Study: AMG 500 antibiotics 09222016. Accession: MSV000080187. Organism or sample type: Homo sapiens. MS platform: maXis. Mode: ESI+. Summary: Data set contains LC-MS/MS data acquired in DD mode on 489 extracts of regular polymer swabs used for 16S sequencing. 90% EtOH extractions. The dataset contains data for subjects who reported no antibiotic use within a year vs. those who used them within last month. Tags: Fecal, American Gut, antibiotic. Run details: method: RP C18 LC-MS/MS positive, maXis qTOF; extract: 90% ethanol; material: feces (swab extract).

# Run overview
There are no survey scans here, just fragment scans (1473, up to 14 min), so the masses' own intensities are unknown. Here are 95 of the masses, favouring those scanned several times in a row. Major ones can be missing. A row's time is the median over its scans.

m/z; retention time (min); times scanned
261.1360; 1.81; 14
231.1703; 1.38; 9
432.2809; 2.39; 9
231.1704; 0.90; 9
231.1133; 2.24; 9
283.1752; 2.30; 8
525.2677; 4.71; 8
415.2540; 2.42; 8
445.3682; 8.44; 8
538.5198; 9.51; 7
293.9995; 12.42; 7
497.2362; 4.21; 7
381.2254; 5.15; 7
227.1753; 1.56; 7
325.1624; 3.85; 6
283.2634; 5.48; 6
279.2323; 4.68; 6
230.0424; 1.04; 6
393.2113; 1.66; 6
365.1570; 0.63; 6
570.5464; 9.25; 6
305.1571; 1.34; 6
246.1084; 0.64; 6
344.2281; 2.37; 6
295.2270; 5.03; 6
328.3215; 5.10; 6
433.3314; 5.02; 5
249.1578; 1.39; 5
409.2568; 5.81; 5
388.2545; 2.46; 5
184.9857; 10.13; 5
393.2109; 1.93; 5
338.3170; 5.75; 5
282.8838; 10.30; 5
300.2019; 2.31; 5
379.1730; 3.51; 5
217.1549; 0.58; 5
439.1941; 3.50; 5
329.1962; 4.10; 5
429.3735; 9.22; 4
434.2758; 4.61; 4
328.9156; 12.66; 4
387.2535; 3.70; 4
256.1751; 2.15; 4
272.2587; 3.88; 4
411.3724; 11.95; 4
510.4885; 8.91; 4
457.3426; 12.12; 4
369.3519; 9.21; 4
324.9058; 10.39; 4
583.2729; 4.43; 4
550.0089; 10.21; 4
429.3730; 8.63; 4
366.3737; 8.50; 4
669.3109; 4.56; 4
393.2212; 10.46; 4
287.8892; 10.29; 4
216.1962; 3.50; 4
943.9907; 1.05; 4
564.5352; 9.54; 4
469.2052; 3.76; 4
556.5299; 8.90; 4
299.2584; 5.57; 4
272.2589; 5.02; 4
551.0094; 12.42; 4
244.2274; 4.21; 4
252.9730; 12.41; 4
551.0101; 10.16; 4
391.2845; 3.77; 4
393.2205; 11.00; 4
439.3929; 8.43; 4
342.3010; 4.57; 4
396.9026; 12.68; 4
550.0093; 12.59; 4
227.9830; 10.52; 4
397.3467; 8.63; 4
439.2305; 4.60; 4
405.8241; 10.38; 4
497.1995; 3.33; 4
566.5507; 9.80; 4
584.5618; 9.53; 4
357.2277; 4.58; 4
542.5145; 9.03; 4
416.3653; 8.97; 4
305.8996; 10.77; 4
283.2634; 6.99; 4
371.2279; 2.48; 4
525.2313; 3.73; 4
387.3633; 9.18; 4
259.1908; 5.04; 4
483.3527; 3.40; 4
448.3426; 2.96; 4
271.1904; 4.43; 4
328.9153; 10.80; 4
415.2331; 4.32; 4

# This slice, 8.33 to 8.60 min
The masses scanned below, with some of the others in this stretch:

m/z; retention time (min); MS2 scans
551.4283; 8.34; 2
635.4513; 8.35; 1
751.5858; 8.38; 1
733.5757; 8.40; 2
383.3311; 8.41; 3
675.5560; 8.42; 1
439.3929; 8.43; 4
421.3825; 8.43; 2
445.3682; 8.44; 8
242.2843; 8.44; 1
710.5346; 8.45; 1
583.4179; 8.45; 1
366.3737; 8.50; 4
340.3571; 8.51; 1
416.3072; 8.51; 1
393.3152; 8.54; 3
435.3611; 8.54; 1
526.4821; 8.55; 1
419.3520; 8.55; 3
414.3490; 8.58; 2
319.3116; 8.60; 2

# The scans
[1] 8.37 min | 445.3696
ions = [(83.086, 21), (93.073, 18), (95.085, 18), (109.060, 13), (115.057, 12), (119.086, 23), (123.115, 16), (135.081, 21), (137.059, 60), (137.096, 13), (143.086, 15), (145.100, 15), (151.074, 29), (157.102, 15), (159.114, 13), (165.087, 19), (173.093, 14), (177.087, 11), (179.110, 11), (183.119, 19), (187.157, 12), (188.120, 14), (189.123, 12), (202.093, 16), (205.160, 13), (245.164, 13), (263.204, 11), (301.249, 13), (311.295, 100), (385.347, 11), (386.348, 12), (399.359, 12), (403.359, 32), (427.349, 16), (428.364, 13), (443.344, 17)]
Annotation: Ion formula probably C29H49O3+. A better scan would help confirm this.

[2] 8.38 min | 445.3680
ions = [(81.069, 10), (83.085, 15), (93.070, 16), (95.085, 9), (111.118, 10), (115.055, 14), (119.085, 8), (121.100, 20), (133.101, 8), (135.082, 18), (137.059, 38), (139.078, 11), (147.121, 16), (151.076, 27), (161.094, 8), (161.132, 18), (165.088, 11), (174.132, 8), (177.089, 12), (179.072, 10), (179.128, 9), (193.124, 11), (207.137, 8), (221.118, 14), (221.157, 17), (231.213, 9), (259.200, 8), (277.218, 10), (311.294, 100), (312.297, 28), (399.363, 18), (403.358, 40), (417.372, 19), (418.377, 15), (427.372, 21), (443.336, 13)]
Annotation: Ion formula probably C29H49O3+.

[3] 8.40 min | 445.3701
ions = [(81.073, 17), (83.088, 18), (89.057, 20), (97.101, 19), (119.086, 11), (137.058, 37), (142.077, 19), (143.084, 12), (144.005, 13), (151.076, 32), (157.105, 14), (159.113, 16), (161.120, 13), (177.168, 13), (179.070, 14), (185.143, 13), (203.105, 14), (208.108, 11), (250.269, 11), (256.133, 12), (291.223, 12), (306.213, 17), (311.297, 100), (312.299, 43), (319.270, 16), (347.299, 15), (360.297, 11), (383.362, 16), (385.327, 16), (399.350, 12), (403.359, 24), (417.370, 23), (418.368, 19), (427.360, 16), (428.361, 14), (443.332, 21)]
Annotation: Neutral losses: C2H2O to 403.359. By mass alone: 97.101 C7H13+.

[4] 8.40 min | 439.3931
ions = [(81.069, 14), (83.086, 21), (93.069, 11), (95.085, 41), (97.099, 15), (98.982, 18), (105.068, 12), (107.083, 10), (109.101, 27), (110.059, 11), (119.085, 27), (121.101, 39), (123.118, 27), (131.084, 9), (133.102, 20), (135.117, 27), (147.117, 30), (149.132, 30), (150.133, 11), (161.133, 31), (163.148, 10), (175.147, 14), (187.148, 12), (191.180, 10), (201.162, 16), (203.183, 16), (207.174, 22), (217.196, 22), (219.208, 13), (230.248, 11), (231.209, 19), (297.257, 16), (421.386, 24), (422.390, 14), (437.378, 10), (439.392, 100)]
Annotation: The ion is C31H51O+. Estimated probability 1.00. Class: Prenol lipids.
Assigned peaks:
  81.069 C6H9+
  83.086 C6H11+
  93.069 C7H9+
  95.085 C7H11+
  109.101 C8H13+
  119.085 C9H11+
  121.101 C9H13+
  135.117 C10H15+
  147.117 C11H15+
  149.132 C11H17+
  161.133 C12H17+
  163.148 C12H19+
  175.147 C13H19+
  187.148 C14H19+
  191.180 C14H23+
  207.174 C14H23O+
  231.209 C17H27+
  297.257 C22H33+
  422.390 C31H50+•
  439.392 C31H51O+ (precursor)

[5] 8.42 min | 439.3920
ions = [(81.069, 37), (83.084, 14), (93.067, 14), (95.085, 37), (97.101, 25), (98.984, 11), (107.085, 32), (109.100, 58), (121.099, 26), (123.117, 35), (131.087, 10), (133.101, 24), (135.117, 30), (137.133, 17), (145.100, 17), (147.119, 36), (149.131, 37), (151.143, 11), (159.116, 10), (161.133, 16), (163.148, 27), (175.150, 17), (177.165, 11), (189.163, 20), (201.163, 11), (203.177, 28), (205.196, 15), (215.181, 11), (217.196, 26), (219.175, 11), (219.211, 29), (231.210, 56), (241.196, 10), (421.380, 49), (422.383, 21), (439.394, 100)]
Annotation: The ion is C31H51O+. Estimated probability 1.00. Class: Prenol lipids.
Assigned peaks:
  81.069 C6H9+
  95.085 C7H11+
  97.101 C7H13+
  107.085 C8H11+
  109.100 C8H13+
  123.117 C9H15+
  133.101 C10H13+
  135.117 C10H15+
  137.133 C10H17+
  145.100 C11H13+
  149.131 C11H17+
  159.116 C12H15+
  161.133 C12H17+
  163.148 C12H19+
  189.163 C14H21+
  201.163 C15H21+
  205.196 C15H25+
  219.211 C16H27+
  231.210 C17H27+
  439.394 C31H51O+ (precursor)

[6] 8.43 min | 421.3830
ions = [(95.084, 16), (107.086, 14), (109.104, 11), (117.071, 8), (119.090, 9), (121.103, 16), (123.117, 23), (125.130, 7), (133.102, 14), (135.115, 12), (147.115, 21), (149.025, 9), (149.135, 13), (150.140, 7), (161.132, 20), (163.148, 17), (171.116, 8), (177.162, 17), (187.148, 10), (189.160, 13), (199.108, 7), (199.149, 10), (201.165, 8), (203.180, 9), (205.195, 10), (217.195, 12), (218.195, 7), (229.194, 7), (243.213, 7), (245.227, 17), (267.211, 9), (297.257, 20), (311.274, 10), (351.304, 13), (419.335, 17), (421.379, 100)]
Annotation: By mass alone: 163.148 C12H19+, 161.132 C12H17+.

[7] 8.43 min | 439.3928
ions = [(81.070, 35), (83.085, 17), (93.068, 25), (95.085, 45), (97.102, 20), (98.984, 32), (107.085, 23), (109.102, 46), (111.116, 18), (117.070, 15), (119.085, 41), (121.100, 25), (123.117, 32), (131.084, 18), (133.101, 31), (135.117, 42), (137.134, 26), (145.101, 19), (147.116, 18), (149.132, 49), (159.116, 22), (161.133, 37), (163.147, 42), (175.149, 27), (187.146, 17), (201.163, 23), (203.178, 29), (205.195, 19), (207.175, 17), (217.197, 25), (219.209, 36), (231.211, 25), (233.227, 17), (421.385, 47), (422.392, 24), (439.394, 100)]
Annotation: The ion is C31H51O+. Estimated probability 1.00. Class: Prenol lipids.
Assigned peaks:
  81.070 C6H9+
  83.085 C6H11+
  95.085 C7H11+
  97.102 C7H13+
  107.085 C8H11+
  109.102 C8H13+
  111.116 C8H15+
  117.070 C9H9+
  119.085 C9H11+
  121.100 C9H13+
  123.117 C9H15+
  133.101 C10H13+
  135.117 C10H15+
  145.101 C11H13+
  147.116 C11H15+
  149.132 C11H17+
  159.116 C12H15+
  161.133 C12H17+
  163.147 C12H19+
  201.163 C15H21+
  205.195 C15H25+
  231.211 C17H27+
  439.394 C31H51O+ (precursor)

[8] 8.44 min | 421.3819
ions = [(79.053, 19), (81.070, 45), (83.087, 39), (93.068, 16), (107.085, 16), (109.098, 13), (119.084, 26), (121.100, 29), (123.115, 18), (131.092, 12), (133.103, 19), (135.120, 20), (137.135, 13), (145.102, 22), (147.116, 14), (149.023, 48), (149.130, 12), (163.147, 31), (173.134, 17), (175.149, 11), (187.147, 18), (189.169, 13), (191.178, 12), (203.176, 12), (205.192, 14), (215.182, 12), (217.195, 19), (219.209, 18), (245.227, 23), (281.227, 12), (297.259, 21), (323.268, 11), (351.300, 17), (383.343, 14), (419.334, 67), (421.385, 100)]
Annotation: By mass alone: 163.147 C12H19+, 147.116 C11H15+, 107.085 C8H11+, 81.070 C6H9+.

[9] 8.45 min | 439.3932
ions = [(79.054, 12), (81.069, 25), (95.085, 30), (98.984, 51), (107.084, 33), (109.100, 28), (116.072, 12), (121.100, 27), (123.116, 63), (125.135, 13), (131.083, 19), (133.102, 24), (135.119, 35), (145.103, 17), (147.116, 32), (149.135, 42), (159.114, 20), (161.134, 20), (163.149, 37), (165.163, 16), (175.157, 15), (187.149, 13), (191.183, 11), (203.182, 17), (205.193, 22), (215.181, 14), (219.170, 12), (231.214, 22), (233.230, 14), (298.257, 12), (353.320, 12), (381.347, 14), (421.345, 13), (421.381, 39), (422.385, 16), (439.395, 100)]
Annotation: Ion formula probably C31H51O+.

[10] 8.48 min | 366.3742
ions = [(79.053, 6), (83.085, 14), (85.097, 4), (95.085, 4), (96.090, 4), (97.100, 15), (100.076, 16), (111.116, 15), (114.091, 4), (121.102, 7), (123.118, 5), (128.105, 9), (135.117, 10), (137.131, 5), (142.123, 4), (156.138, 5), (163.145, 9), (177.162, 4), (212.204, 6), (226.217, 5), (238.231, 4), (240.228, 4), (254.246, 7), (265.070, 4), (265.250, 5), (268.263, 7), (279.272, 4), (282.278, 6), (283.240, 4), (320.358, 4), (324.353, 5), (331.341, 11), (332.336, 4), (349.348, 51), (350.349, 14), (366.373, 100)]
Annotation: Ion formula probably C24H48NO+. A better scan would help confirm this.

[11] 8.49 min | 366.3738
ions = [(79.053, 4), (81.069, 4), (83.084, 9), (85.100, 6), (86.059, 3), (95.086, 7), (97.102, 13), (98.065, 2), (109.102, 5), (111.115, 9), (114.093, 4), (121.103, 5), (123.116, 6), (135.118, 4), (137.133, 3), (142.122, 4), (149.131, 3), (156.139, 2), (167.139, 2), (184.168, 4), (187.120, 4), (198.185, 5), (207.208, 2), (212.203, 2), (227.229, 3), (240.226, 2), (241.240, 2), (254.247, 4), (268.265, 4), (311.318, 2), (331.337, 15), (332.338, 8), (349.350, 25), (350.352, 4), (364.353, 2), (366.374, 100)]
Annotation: The ion is C24H48NO+. A better scan would help confirm this.

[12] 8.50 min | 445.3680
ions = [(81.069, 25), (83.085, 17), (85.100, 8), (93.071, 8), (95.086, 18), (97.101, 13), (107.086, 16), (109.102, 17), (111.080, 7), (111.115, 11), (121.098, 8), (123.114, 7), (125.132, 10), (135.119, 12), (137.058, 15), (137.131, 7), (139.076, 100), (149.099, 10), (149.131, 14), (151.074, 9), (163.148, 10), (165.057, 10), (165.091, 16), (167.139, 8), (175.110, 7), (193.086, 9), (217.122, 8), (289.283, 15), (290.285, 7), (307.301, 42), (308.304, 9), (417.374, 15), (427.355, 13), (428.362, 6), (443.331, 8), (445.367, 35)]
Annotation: The ion is C29H49O3+. A better scan would help confirm this.

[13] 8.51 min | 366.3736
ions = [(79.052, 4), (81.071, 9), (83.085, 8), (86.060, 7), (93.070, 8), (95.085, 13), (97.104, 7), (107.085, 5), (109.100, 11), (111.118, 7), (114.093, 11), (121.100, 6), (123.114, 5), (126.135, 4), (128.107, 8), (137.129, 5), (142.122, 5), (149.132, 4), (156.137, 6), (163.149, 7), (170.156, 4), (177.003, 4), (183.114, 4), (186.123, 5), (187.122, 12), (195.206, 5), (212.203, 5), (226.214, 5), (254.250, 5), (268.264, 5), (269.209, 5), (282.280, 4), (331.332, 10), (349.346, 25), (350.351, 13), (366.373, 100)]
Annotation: A weak lead: FA 24:1 amide, C24H47NO, [M+H]+.

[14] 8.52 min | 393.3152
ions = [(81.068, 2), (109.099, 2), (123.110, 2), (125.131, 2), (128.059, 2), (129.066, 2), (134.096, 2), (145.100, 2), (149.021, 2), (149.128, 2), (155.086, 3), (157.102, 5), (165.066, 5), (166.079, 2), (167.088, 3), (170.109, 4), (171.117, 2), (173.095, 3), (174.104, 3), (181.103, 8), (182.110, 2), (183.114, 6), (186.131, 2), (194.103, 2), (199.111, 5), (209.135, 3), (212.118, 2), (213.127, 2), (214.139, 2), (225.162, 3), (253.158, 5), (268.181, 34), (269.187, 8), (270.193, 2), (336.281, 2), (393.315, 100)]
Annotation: Ion formula probably C28H41O+. Estimated probability 0.68.
Assigned peaks:
  125.131 C9H17+
  145.100 C11H13+
  155.086 C12H11+
  157.102 C12H13+
  170.109 C13H14+•
  171.117 C13H15+
  173.095 C12H13O+
  174.104 C12H14O+•
  199.111 C14H15O+
  213.127 C15H17O+
  253.158 C18H21O+
  268.181 C19H24O+•
  393.315 C28H41O+ (precursor)
Possible structures (probability):
  Ergosta-4,6,8(14),22-tetraen-3-one, CC(C)C(C)C=CC(C)C1CCC2=C3C=CC4=CC(=O)CCC4(C)C3CCC21C as [M+H]+: 0.25
  1alpha,25-dihydroxyvitamin D2, C=C1C(=CC=C2CCCC3(C)C2CCC3C(C)C=CC(C)C(C)(C)O)CC(O)CC1O as [M+H-2H2O]+: 0.09
  ergosta-4,6,8,22-tetraen-3-one, CC(C)C(C)C=CC(C)C1CCC2C3=C(CCC21C)C1(C)CCC(=O)C=C1C=C3 as [M+H]+: 0.08
  none of these: 0.58

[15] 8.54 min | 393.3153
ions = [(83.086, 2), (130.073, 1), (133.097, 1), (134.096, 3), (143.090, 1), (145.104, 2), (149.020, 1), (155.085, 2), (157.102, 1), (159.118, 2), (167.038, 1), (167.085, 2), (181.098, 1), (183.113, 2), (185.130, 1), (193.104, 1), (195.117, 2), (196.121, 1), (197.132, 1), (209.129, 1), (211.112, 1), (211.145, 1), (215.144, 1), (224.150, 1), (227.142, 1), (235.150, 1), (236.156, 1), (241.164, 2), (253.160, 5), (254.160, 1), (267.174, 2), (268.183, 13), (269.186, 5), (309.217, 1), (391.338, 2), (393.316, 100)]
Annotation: Ion formula probably C28H41O+. A better scan would help confirm this.

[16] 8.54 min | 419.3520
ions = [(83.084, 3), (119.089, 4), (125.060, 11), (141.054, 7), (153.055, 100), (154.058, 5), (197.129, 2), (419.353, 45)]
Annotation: By mass alone: 153.055 C8H9O3+, 125.060 C7H9O2+.

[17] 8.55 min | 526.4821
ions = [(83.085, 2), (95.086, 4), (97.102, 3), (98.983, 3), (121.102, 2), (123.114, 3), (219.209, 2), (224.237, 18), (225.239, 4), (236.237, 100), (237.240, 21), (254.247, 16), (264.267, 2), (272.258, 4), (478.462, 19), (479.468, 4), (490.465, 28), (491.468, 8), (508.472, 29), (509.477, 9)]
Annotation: The ion is C32H64NO4+. Estimated probability 1.00.
Assigned peaks:
  224.237 C15H30N+
  236.237 C16H30N+
  254.247 C16H32NO+
  272.258 C16H34NO2+
  478.462 C31H60NO2+ loss of CH4O2
  508.472 C32H62NO3+ loss of H2O

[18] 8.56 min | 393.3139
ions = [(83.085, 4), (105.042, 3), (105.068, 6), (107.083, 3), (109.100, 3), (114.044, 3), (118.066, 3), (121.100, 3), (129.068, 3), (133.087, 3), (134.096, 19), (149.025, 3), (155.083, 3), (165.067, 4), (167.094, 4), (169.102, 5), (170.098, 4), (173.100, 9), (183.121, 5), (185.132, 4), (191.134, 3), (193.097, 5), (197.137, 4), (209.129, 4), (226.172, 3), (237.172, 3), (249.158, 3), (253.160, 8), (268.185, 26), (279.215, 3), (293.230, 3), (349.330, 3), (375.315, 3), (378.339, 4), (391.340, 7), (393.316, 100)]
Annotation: Ion formula probably C28H41O+. A better scan would help confirm this.

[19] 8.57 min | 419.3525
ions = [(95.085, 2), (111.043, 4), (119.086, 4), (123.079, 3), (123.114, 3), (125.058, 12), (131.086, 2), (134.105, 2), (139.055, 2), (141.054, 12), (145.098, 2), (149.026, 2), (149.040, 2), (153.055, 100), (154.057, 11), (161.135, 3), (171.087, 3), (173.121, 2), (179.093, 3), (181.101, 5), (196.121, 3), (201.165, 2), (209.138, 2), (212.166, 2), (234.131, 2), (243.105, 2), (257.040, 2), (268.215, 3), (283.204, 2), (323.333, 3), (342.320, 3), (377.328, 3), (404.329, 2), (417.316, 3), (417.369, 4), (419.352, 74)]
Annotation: By mass alone: 153.055 C8H9O3+, 141.054 C7H9O3+.

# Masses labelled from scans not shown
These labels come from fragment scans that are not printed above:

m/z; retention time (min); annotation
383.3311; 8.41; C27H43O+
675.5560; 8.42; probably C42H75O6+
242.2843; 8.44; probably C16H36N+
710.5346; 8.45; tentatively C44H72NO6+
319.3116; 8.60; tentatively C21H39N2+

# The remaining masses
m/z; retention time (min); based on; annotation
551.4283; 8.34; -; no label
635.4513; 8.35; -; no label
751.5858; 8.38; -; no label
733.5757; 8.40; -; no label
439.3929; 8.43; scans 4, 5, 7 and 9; C31H51O+
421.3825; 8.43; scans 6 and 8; no label
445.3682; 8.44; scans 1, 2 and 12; tentatively C29H49O3+
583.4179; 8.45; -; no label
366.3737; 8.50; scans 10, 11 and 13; tentatively FA 24:1 amide, C24H47NO [M+H]+, usually a lab contaminant
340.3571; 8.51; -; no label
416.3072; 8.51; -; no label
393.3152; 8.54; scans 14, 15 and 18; tentatively C28H41O+
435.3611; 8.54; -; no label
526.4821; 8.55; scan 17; C32H64NO4+
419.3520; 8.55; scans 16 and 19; no label
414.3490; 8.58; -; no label